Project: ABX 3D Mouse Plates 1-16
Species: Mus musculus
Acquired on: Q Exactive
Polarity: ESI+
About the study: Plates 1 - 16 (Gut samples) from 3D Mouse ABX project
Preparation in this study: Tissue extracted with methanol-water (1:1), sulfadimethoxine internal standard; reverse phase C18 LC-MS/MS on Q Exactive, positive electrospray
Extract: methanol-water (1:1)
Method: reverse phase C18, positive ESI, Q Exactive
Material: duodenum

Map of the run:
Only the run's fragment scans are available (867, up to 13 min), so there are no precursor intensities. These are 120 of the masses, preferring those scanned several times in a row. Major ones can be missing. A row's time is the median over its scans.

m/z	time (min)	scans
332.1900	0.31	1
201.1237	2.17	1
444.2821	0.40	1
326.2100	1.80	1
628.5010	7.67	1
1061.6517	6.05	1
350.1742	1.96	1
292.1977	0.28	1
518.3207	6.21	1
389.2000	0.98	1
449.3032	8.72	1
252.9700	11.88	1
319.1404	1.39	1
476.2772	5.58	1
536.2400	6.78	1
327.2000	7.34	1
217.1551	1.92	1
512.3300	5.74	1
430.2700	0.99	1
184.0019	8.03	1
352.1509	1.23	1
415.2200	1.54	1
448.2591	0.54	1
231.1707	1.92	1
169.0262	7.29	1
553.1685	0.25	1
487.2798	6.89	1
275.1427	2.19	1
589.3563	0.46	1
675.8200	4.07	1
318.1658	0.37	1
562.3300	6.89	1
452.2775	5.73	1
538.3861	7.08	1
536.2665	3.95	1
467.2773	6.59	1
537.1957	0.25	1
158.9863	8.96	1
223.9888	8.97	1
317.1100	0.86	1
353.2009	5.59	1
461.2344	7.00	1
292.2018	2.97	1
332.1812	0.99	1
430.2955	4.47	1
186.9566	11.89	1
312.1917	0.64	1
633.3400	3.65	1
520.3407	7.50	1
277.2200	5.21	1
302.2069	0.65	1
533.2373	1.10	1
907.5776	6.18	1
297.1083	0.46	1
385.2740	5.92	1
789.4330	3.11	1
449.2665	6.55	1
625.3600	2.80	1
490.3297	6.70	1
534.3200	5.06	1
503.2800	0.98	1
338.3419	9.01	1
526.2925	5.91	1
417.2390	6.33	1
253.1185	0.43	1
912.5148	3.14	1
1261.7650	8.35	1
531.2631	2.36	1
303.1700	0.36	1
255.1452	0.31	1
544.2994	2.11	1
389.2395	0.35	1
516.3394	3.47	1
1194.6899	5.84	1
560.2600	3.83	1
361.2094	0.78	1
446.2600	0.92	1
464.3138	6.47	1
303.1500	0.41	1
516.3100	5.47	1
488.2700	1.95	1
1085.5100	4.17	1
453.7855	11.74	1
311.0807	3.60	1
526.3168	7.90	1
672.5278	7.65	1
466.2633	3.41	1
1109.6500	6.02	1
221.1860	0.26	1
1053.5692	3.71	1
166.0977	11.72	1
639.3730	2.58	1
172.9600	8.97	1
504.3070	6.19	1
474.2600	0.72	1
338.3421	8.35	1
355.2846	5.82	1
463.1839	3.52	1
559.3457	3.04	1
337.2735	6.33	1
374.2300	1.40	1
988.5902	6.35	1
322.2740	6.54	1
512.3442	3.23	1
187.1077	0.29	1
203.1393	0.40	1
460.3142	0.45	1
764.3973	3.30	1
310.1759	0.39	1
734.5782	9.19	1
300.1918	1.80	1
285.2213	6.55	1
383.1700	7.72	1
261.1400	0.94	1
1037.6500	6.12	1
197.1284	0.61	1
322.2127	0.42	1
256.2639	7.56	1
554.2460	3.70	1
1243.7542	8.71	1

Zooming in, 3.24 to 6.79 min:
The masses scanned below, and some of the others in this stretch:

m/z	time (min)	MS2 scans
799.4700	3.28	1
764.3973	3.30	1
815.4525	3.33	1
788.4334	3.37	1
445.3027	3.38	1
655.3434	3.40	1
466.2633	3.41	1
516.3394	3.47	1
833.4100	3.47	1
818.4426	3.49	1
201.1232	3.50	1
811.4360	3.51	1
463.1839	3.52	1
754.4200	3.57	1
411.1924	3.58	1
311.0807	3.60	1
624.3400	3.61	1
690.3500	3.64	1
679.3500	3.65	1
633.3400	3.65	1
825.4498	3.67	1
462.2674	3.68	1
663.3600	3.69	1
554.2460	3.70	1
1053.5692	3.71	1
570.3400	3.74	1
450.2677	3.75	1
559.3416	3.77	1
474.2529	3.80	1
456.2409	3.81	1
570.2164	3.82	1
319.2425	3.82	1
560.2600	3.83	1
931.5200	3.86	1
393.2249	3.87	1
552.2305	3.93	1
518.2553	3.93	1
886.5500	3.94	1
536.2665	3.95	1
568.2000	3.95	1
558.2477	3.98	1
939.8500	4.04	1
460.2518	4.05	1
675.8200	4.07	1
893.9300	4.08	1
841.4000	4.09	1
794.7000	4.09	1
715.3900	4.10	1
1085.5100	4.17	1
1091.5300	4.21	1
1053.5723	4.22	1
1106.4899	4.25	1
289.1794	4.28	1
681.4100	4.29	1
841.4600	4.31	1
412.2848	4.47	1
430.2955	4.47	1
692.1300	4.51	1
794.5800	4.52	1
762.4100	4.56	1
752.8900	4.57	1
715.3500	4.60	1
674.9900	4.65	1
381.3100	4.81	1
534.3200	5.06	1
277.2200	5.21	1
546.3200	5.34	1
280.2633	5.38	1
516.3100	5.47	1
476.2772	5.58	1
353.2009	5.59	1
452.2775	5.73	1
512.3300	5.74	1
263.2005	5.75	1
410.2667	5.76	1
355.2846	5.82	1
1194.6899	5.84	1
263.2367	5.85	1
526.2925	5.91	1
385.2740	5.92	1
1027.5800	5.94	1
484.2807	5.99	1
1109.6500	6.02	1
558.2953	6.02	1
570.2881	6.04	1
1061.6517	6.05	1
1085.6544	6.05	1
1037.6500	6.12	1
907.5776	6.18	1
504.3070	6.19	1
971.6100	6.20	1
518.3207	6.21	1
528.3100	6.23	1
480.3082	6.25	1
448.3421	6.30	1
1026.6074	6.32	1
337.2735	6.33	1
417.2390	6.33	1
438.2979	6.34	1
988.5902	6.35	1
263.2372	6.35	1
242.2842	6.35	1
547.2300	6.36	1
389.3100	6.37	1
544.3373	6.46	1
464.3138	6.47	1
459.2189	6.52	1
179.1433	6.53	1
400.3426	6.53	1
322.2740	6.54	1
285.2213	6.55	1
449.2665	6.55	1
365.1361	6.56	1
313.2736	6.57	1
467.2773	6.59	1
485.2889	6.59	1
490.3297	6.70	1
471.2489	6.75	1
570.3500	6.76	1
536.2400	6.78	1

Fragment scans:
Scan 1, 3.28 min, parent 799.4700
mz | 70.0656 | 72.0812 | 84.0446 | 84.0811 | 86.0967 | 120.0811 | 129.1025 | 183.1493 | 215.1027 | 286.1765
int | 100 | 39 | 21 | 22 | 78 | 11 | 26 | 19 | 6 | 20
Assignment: Small ions: 86.0967 C5H12N+, 84.0811 C5H10N+, 84.0446 C4H6NO+, 72.0812 C4H10N+, 70.0656 C4H8N+. Commonly read as 86.0967 (leucine or isoleucine immonium), 84.0811 (lysine or pipecolate immonium), 84.0446 (glutamate or glutamine fragment), though other structures fit.

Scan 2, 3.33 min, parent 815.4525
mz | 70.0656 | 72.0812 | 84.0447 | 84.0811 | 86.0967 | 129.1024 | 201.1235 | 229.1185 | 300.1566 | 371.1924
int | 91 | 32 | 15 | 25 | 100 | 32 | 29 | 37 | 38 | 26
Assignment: Small ions: 86.0967 C5H12N+, 84.0811 C5H10N+, 84.0447 C4H6NO+, 72.0812 C4H10N+, 70.0656 C4H8N+. Commonly read as 86.0967 (leucine or isoleucine immonium), 84.0811 (lysine or pipecolate immonium), 84.0447 (glutamate or glutamine fragment), though other structures fit.

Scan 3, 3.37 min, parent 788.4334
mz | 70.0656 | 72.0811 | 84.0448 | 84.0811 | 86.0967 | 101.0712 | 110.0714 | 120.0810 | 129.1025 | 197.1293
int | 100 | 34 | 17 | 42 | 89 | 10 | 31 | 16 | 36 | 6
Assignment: Ion C37H58N9O10+, likely [M+H]+ of C37H57N9O10; structure open. This scan alone may not settle the call. Confidence 0.72.

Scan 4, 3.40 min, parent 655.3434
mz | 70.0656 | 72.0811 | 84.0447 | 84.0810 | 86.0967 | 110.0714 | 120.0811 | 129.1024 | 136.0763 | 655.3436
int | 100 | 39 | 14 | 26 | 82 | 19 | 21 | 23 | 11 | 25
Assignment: Ion C31H48N6NaO8+, likely [M+Na]+ of C31H48N6O8; structure open. This ion alone may not settle the call. Confidence 0.86.

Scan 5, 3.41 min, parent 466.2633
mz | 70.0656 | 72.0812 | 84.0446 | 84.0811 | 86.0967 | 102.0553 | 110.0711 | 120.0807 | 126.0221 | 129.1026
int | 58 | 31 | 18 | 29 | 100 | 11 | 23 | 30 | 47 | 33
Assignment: Tentative composition C25H40NO5S+. Confidence 0.88. Class: Steroids and steroid derivatives. This scan alone may not settle the call.

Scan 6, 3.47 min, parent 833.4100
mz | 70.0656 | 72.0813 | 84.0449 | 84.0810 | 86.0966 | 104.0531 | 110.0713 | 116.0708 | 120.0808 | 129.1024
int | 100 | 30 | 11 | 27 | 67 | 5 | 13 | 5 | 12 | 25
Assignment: Small ions: 110.0713 C5H8N3+, 86.0966 C5H12N+, 84.0810 C5H10N+, 72.0813 C4H10N+, 70.0656 C4H8N+. Commonly read as 86.0966 (leucine or isoleucine immonium), 84.0810 (lysine or pipecolate immonium), 70.0656 (proline immonium), though other structures fit.

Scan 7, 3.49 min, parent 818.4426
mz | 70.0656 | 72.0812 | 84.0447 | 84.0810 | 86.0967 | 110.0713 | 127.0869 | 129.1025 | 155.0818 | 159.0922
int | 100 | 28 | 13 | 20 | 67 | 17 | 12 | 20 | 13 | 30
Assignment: Tentative composition C38H60N9O11+. This scan alone may not settle the call. Confidence 0.74.

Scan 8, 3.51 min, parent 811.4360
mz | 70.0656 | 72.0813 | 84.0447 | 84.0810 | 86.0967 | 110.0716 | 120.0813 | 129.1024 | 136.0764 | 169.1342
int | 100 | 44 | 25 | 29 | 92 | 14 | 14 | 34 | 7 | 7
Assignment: Tentative composition C38H60N8NaO10+. This ion alone may not settle the call. Confidence 0.62.

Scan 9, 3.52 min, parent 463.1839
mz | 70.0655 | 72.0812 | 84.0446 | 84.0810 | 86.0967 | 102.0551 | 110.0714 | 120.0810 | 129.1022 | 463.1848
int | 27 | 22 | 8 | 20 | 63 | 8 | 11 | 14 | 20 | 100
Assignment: [M+Na]+ of C24H28N2O6; best candidate, uncertain: Diferuloyl putrescine, COc1cc(C=CC(=O)NCCCCNC(=O)C=Cc2ccc(O)c(OC)c2)ccc1O. Confidence 0.66. Class: Cinnamic acids and derivatives.
Structure candidates for C24H28N2O6 [M+Na]+, most likely first: Diferuloyl putrescine, COc1cc(C=CC(=O)NCCCCNC(=O)C=Cc2ccc(O)c(OC)c2)ccc1O (0.66); COc1ccc(C=CC(=O)NCCCCNC(=O)C=Cc2ccc(OC)c(O)c2)cc1O (0.05); none of these (0.29)

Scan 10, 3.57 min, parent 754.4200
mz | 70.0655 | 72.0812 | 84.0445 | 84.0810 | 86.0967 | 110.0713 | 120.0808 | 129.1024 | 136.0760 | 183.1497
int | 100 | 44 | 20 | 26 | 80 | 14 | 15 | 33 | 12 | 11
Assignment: Small ions: 86.0967 C5H12N+, 84.0810 C5H10N+, 84.0445 C4H6NO+, 72.0812 C4H10N+, 70.0655 C4H8N+. Commonly read as 86.0967 (leucine or isoleucine immonium), 84.0810 (lysine or pipecolate immonium), 84.0445 (glutamate or glutamine fragment), though other structures fit.

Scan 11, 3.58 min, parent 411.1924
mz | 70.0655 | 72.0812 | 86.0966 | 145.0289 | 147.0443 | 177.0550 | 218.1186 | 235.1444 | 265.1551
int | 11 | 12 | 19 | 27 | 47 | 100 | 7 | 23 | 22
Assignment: Likely COc1cc(C=CC(=O)NCCCCNC(=O)C=Cc2ccc(O)cc2)ccc1O (C23H26N2O5, [M+H]+). Confidence 0.71. Class: Cinnamic acids and derivatives.
Structure candidates for C23H26N2O5 [M+H]+, most likely first: COc1cc(C=CC(=O)NCCCCNC(=O)C=Cc2ccc(O)cc2)ccc1O (0.71); Coumaroyl feruloylputrescine, COc1cc(C=CC(=O)N(CCCCN)C(=O)C=Cc2ccc(O)cc2)ccc1O (0.04); none of these (0.25)

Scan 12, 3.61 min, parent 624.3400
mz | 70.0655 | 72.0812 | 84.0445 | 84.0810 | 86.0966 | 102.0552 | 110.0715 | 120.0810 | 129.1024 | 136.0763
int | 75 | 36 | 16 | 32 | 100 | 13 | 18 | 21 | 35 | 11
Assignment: Small ions: 120.0810 C8H10N+, 86.0966 C5H12N+, 84.0810 C5H10N+, 72.0812 C4H10N+, 70.0655 C4H8N+. Commonly read as 120.0810 (phenylalanine immonium), 86.0966 (leucine or isoleucine immonium), 84.0810 (lysine or pipecolate immonium), though other structures fit.

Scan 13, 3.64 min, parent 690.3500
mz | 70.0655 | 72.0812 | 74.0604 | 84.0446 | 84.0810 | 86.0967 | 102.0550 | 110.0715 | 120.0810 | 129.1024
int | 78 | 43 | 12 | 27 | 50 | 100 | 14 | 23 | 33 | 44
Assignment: Small ions: 120.0810 C8H10N+, 86.0967 C5H12N+, 84.0810 C5H10N+, 72.0812 C4H10N+, 70.0655 C4H8N+. Commonly read as 120.0810 (phenylalanine immonium), 86.0967 (leucine or isoleucine immonium), 84.0810 (lysine or pipecolate immonium), though other structures fit.

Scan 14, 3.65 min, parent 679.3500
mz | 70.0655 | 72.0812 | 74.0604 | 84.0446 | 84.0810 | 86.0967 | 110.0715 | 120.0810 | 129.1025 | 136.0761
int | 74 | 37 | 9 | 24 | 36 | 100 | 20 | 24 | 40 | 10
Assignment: Small ions: 86.0967 C5H12N+, 84.0810 C5H10N+, 84.0446 C4H6NO+, 72.0812 C4H10N+, 70.0655 C4H8N+. Commonly read as 86.0967 (leucine or isoleucine immonium), 84.0810 (lysine or pipecolate immonium), 84.0446 (glutamate or glutamine fragment), though other structures fit.

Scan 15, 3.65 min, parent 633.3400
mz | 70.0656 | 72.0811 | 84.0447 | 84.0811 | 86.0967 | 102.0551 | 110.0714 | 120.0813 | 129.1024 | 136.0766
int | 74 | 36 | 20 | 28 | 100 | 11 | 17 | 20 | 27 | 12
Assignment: Tentative composition C34H45N6O6+. This ion alone may not settle the call. Confidence 0.72.

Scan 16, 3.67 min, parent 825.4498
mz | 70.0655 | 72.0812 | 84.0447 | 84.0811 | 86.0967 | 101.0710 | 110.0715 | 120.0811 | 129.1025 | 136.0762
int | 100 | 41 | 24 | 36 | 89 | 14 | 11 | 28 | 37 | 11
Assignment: Tentative composition C41H61N8O10+. This scan alone may not settle the call. Confidence 0.76.

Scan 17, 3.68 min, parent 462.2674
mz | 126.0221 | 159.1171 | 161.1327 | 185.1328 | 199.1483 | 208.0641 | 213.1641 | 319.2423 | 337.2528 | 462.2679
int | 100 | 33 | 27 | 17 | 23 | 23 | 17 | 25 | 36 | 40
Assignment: Tentative composition C26H40NO4S+. Confidence 0.64.

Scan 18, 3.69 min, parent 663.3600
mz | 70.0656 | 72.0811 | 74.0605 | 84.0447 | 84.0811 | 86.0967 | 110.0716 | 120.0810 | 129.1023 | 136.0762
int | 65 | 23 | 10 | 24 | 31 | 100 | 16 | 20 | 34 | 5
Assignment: Small ions: 86.0967 C5H12N+, 84.0811 C5H10N+, 84.0447 C4H6NO+, 72.0811 C4H10N+, 70.0656 C4H8N+. Commonly read as 86.0967 (leucine or isoleucine immonium), 84.0811 (lysine or pipecolate immonium), 84.0447 (glutamate or glutamine fragment), though other structures fit.

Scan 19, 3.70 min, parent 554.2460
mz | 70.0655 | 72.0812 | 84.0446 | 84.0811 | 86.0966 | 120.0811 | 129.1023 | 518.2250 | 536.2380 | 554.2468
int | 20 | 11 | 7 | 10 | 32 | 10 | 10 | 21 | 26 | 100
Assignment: Mass differences fit H2O to 536.2380, 2 H2O to 518.2250. Small ions: 120.0811 C8H10N+, 86.0966 C5H12N+, 84.0811 C5H10N+, 72.0812 C4H10N+, 70.0655 C4H8N+. Commonly read as 120.0811 (phenylalanine immonium), 86.0966 (leucine or isoleucine immonium), 84.0811 (lysine or pipecolate immonium), though other structures fit.

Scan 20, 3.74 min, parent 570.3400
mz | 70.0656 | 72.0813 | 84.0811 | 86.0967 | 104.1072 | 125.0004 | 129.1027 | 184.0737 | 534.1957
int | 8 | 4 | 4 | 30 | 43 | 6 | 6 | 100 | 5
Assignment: Tentatively the lipid LPC 18:1;O3 (C26H52NO10P, [M+H]+). Confidence 0.93.

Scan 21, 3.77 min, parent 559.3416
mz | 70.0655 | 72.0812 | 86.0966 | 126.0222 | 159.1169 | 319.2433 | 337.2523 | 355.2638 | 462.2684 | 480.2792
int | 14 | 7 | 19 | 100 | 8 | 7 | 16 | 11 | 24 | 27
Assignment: Tentative composition C28H51N2O7S+. Confidence 0.59.
Structure candidates for C28H47NO7S [M+NH4]+, most likely first: CC(CCC(=O)NCCS(=O)(=O)O)C1CCC2C3C(=O)CC4CC(OCCO)CCC4(C)C3CCC12C (in silico) (0.11); none of these (0.89)

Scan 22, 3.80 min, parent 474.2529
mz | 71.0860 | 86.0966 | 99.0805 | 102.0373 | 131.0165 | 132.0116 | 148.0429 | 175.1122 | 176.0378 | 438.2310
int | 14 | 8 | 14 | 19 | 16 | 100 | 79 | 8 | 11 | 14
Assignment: Mass differences fit 2 H2O to 438.2310. Ion C23H40NO7S+, likely [M+H]+ of C23H39NO7S; structure open. Confidence 0.86. Class: Carboxylic acids and derivatives.

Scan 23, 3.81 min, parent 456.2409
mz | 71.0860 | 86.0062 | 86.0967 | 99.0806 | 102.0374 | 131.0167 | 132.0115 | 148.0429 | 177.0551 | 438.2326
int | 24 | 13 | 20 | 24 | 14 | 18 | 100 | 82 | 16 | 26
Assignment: Appears at about the same time as scan 22, and together they fit one molecule, C23H39NO7S, as [M+H]+ there and [M+H-H2O]+ here. So this ion is probably C23H38NO6S+.

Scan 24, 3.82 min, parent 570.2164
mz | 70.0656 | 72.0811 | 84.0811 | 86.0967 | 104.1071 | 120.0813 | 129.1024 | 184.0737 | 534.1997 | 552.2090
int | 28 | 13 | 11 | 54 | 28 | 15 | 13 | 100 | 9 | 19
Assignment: Small ions: 120.0813 C8H10N+, 104.1071 C5H14NO+, 86.0967 C5H12N+, 72.0811 C4H10N+, 70.0656 C4H8N+. Commonly read as 120.0813 (phenylalanine immonium), 104.1071 (choline), 70.0656 (proline immonium), though other structures fit.

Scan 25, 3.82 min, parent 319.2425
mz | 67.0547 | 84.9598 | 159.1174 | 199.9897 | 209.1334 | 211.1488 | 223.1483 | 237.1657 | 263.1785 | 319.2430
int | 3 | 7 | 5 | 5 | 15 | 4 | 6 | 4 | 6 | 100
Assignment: Small ions: 159.1174 C12H15+, 67.0547 C5H7+.

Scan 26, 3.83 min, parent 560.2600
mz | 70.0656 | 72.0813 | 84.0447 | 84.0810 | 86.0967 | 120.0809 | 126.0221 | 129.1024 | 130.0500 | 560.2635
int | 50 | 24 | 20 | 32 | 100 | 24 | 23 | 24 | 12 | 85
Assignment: Small ions: 120.0809 C8H10N+, 86.0967 C5H12N+, 84.0810 C5H10N+, 72.0813 C4H10N+, 70.0656 C4H8N+. Commonly read as 120.0809 (phenylalanine immonium), 86.0967 (leucine or isoleucine immonium), 84.0810 (lysine or pipecolate immonium), though other structures fit. Formula candidates: C28H38N3O9+ 0.18.

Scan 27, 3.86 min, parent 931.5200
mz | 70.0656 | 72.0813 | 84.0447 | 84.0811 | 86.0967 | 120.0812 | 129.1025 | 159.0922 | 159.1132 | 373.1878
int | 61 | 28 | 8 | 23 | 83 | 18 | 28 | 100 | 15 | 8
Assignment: Tentative composition C44H71N10O12+. This scan alone may not settle the call. Confidence 0.86.
Structure candidates for C44H70N10O12 [M+H]+, most likely first: CC(C)CC(NC(=O)C(CC(C)C)NC(=O)C(CO)NC(=O)CNC(=O)CNC(=O)C(CC(C)C)NC(=O)C(Cc1c[nH]c2ccccc12)NC(=O)C(NC(=O)C(N)CO)C(C)C)C(=O)O (0.14); none of these (0.86)

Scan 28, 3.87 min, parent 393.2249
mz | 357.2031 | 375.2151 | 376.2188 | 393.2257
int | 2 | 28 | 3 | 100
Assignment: Mass differences fit H2O to 375.2151. [M+Na]+ of C20H34O6; best candidate, uncertain: 6-keto-PGF1a, CCCCCC(O)C=CC1C(O)CC(O)C1CC(=O)CCCCC(=O)O. Confidence 0.65. Class: Fatty Acyls.
Structure candidates for C20H34O6 [M+Na]+, most likely first: 6-keto-PGF1a, CCCCCC(O)C=CC1C(O)CC(O)C1CC(=O)CCCCC(=O)O (0.65); TXB2, CCCCCC(O)C=CC1OC(O)CC(O)C1CC=CCCCC(=O)O (0.12); 19R-Hydroxy-PGE1, CC(O)CCCC(O)C=CC1C(O)CC(=O)C1CCCCCCC(=O)O (0.06); none of these (0.17)

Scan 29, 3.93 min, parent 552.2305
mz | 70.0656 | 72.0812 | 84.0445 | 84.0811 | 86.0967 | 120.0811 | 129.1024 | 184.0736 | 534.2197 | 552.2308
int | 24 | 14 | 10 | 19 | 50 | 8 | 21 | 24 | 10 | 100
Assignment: Mass differences fit H2O to 534.2197. Small ions: 86.0967 C5H12N+, 84.0811 C5H10N+, 84.0445 C4H6NO+, 72.0812 C4H10N+, 70.0656 C4H8N+. Commonly read as 84.0811 (lysine or pipecolate immonium), 84.0445 (glutamate or glutamine fragment), 70.0656 (proline immonium), though other structures fit.

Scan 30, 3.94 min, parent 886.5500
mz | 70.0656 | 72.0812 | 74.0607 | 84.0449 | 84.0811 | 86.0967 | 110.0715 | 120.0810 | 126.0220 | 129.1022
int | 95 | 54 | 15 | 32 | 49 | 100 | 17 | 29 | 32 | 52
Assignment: Small ions: 86.0967 C5H12N+, 84.0811 C5H10N+, 84.0449 C4H6NO+, 72.0812 C4H10N+, 70.0656 C4H8N+. Commonly read as 86.0967 (leucine or isoleucine immonium), 84.0811 (lysine or pipecolate immonium), 84.0449 (glutamate or glutamine fragment), though other structures fit.

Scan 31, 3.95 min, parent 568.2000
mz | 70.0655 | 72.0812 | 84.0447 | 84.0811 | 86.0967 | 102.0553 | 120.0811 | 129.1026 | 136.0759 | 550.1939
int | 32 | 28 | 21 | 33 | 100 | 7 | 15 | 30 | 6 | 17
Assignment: Small ions: 86.0967 C5H12N+, 84.0811 C5H10N+, 84.0447 C4H6NO+, 72.0812 C4H10N+, 70.0655 C4H8N+. Commonly read as 86.0967 (leucine or isoleucine immonium), 84.0811 (lysine or pipecolate immonium), 84.0447 (glutamate or glutamine fragment), though other structures fit. Formula candidates: C21H34N3O15+ 0.09.

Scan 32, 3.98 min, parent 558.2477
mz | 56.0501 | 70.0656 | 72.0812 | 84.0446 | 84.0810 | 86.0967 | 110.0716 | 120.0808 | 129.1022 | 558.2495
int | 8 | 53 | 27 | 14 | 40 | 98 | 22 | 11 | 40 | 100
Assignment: Small ions: 110.0716 C5H8N3+, 86.0967 C5H12N+, 84.0810 C5H10N+, 72.0812 C4H10N+, 70.0656 C4H8N+. Commonly read as 110.0716 (histidine immonium), 86.0967 (leucine or isoleucine immonium), 84.0810 (lysine or pipecolate immonium), though other structures fit.

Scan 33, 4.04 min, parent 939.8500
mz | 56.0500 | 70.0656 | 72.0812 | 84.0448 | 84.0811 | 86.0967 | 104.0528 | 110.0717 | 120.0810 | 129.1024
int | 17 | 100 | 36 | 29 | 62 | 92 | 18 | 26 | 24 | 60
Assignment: Small ions: 86.0967 C5H12N+, 84.0811 C5H10N+, 84.0448 C4H6NO+, 72.0812 C4H10N+, 70.0656 C4H8N+. Commonly read as 86.0967 (leucine or isoleucine immonium), 84.0811 (lysine or pipecolate immonium), 84.0448 (glutamate or glutamine fragment), though other structures fit.

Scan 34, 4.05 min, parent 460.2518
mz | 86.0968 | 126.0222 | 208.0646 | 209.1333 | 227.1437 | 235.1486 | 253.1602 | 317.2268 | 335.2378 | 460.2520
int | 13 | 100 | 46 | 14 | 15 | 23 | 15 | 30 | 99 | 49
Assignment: Tentative composition C26H38NO4S+. Confidence 0.53.

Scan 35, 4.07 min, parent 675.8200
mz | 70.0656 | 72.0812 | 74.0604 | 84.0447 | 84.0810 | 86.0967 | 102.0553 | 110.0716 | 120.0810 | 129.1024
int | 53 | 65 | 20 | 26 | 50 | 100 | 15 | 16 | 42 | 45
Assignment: Small ions: 120.0810 C8H10N+, 86.0967 C5H12N+, 84.0810 C5H10N+, 72.0812 C4H10N+, 70.0656 C4H8N+. Commonly read as 120.0810 (phenylalanine immonium), 86.0967 (leucine or isoleucine immonium), 84.0810 (lysine or pipecolate immonium), though other structures fit.

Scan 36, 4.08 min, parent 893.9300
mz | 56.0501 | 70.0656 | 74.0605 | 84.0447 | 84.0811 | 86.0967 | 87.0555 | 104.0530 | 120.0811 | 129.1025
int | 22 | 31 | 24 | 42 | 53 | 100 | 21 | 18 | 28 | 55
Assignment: Small ions: 120.0811 C8H10N+, 86.0967 C5H12N+, 84.0811 C5H10N+, 84.0447 C4H6NO+, 70.0656 C4H8N+. Commonly read as 120.0811 (phenylalanine immonium), 86.0967 (leucine or isoleucine immonium), 84.0811 (lysine or pipecolate immonium), though other structures fit.

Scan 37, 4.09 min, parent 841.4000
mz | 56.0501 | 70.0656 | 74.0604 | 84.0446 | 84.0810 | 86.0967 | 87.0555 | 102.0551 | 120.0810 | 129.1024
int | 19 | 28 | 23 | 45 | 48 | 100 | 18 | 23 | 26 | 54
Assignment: Small ions: 120.0810 C8H10N+, 86.0967 C5H12N+, 84.0810 C5H10N+, 84.0446 C4H6NO+, 70.0656 C4H8N+. Commonly read as 120.0810 (phenylalanine immonium), 86.0967 (leucine or isoleucine immonium), 84.0810 (lysine or pipecolate immonium), though other structures fit.

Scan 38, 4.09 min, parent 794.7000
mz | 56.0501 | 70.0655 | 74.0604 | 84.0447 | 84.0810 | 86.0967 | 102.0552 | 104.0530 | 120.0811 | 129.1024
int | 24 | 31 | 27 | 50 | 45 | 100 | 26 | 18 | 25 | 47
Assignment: Small ions: 86.0967 C5H12N+, 84.0810 C5H10N+, 84.0447 C4H6NO+, 74.0604 C3H8NO+, 70.0655 C4H8N+. Commonly read as 86.0967 (leucine or isoleucine immonium), 84.0810 (lysine or pipecolate immonium), 84.0447 (glutamate or glutamine fragment), though other structures fit.

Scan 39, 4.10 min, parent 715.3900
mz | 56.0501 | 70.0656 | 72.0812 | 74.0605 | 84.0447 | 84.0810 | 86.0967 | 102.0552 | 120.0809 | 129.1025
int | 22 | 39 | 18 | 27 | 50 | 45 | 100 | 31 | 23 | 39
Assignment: Small ions: 102.0552 C4H8NO2+, 86.0967 C5H12N+, 84.0810 C5H10N+, 84.0447 C4H6NO+, 70.0656 C4H8N+. Commonly read as 86.0967 (leucine or isoleucine immonium), 84.0810 (lysine or pipecolate immonium), 84.0447 (glutamate or glutamine fragment), though other structures fit.

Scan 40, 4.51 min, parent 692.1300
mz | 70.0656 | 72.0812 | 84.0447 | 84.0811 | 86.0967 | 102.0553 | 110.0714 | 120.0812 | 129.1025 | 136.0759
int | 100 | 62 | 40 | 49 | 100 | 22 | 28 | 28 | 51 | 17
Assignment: Small ions: 86.0967 C5H12N+, 84.0811 C5H10N+, 84.0447 C4H6NO+, 72.0812 C4H10N+, 70.0656 C4H8N+. Commonly read as 86.0967 (leucine or isoleucine immonium), 84.0811 (lysine or pipecolate immonium), 84.0447 (glutamate or glutamine fragment), though other structures fit.

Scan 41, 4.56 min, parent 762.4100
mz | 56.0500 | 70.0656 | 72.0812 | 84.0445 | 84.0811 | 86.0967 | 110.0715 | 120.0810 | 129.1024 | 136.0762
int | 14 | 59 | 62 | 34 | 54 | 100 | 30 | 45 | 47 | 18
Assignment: Small ions: 120.0810 C8H10N+, 86.0967 C5H12N+, 84.0811 C5H10N+, 72.0812 C4H10N+, 70.0656 C4H8N+. Commonly read as 120.0810 (phenylalanine immonium), 86.0967 (leucine or isoleucine immonium), 84.0811 (lysine or pipecolate immonium), though other structures fit.

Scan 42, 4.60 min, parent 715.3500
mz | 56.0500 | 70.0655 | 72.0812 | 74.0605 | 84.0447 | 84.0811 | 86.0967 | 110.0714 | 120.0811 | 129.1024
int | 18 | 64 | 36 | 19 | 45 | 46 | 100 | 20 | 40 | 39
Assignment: Small ions: 120.0811 C8H10N+, 86.0967 C5H12N+, 84.0811 C5H10N+, 84.0447 C4H6NO+, 70.0655 C4H8N+. Commonly read as 120.0811 (phenylalanine immonium), 86.0967 (leucine or isoleucine immonium), 84.0811 (lysine or pipecolate immonium), though other structures fit.

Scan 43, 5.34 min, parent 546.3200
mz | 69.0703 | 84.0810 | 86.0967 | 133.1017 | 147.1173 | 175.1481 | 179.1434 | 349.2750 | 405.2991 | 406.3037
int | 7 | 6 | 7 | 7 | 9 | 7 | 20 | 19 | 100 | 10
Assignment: Composition C27H49NO8P+; not identified further. Confidence 0.99. Class: Glycerophospholipids.

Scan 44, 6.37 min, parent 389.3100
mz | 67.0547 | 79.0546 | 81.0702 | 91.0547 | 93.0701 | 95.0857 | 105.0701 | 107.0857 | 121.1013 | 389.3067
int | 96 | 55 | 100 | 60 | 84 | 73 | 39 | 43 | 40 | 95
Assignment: Small ions: 95.0857 C7H11+, 93.0701 C7H9+, 91.0547 C7H7+, 81.0702 C6H9+, 67.0547 C5H7+. Commonly read as 91.0547 (benzyl or tropylium), though other structures fit. Formula candidates: C22H45O3S+ 0.09.

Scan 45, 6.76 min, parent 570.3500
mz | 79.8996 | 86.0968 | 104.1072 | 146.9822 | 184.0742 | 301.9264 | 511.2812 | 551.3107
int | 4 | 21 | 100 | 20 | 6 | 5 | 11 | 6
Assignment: Tentatively the lipid LPC 20:2 (C28H54NO7P, [M+Na]+). Confidence 0.52.

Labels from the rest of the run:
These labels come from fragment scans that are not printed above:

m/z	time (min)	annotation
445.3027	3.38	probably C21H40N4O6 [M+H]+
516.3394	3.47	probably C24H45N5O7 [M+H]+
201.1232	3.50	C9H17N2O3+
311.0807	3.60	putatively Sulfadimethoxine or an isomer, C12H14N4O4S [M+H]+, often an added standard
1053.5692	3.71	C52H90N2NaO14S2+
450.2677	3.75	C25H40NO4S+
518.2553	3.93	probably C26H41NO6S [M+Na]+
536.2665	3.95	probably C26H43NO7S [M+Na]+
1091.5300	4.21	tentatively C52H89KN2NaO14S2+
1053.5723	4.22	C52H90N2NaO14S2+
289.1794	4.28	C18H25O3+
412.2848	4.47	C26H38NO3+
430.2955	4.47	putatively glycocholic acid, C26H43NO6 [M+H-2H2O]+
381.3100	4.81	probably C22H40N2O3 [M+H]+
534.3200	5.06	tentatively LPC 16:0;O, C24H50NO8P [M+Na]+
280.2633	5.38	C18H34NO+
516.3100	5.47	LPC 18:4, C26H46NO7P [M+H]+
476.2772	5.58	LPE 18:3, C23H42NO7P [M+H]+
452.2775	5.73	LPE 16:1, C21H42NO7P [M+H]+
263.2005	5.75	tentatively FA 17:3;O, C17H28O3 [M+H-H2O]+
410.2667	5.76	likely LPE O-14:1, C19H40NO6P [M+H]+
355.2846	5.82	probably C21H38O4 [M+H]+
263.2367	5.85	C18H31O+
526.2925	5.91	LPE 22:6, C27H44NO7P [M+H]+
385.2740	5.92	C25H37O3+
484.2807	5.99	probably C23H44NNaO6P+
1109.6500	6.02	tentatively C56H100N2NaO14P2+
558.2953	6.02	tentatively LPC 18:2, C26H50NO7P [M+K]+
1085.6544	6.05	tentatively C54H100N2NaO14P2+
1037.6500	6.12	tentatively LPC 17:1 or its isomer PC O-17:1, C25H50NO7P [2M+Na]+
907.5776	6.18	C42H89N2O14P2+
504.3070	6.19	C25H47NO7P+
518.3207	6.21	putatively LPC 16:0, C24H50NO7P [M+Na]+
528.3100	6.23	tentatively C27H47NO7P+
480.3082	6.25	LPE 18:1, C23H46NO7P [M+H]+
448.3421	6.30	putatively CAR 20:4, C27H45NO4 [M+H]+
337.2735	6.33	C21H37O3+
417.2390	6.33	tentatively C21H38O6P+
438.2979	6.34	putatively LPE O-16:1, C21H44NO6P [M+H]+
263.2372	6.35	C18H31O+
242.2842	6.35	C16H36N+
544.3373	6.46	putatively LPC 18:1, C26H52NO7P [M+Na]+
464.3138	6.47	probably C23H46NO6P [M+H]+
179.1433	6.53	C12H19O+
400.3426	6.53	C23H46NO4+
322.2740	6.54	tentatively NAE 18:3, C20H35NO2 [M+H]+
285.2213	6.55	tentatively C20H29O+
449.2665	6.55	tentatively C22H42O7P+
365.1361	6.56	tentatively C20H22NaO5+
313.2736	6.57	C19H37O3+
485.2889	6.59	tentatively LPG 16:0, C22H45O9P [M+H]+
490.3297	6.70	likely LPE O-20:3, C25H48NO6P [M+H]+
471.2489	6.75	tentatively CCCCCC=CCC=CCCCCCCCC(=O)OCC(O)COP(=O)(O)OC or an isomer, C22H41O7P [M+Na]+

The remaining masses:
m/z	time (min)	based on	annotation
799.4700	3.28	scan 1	unknown
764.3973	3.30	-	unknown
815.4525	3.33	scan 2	unknown
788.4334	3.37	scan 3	probably C37H57N9O10 [M+H]+
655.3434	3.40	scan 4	probably C31H48N6O8 [M+Na]+
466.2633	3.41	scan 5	tentatively C25H40NO5S+
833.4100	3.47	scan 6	unknown
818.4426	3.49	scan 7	tentatively C38H60N9O11+
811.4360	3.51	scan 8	tentatively C38H60N8NaO10+
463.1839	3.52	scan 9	tentatively Diferuloyl putrescine, C24H28N2O6 [M+Na]+
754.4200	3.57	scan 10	unknown
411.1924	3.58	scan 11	likely COc1cc(C=CC(=O)NCCCCNC(=O)C=Cc2ccc(O)cc2)ccc1O, C23H26N2O5 [M+H]+
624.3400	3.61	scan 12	unknown
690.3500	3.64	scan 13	unknown
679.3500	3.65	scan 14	unknown
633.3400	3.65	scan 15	tentatively C34H45N6O6+
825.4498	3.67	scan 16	tentatively C41H61N8O10+
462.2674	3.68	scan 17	tentatively C26H40NO4S+
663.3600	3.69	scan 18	unknown
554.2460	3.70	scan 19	unknown
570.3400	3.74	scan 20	tentatively LPC 18:1;O3, C26H52NO10P [M+H]+
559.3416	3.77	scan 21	tentatively C28H51N2O7S+
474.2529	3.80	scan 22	probably C23H39NO7S [M+H]+
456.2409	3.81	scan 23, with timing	probably [M+H-H2O]+ of the molecule that gives 474.2529 (C23H39NO7S)
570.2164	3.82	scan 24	unknown
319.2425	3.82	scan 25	unknown
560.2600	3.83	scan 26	unknown
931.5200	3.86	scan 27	tentatively C44H71N10O12+
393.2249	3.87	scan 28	tentatively 6-keto-PGF1a, C20H34O6 [M+Na]+
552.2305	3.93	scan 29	unknown
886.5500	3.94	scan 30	unknown
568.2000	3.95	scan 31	unknown
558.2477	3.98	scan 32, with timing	probably [M+2Na-H]+ of the molecule that gives 536.2665 (C26H43NO7S)
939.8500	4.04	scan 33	unknown
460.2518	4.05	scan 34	tentatively C26H38NO4S+
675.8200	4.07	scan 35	unknown
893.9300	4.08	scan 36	unknown
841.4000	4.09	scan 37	unknown
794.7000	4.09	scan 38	unknown
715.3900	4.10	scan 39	unknown
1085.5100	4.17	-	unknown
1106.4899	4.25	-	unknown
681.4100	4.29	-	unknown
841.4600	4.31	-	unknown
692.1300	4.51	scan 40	unknown
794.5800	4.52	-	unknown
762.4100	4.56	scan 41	unknown
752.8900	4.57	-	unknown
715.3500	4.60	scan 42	unknown
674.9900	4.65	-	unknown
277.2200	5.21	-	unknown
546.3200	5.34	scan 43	C27H49NO8P+
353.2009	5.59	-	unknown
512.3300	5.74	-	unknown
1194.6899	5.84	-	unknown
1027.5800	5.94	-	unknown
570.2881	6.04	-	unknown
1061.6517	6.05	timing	probably [2M+Na]+ of the molecule that gives 558.2953 (tentatively LPC 18:2)
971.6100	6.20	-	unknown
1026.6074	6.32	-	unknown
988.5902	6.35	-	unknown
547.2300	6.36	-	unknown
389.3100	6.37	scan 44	unknown
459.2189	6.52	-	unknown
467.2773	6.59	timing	probably [M+H-H2O]+ of the molecule that gives 485.2889 (tentatively LPG 16:0)
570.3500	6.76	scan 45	tentatively LPC 20:2, C28H54NO7P [M+Na]+
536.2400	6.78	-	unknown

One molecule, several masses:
- At 3.80 min, 2 masses probably come from one molecule, C23H39NO7S: 474.2529 [M+H]+ and 456.2409 [M+H-H2O]+.
- At 3.95 min, 2 masses probably come from one molecule, C26H43NO7S: 536.2665 [M+Na]+ and 558.2477 [M+2Na-H]+.
- At 6.02 min, 2 masses probably come from one molecule, tentatively LPC 18:2 (C26H50NO7P): 558.2953 [M+K]+ and 1061.6517 [2M+Na]+.
- At 6.59 min, 2 masses probably come from one molecule, tentatively LPG 16:0 (C22H45O9P): 485.2889 [M+H]+ and 467.2773 [M+H-H2O]+.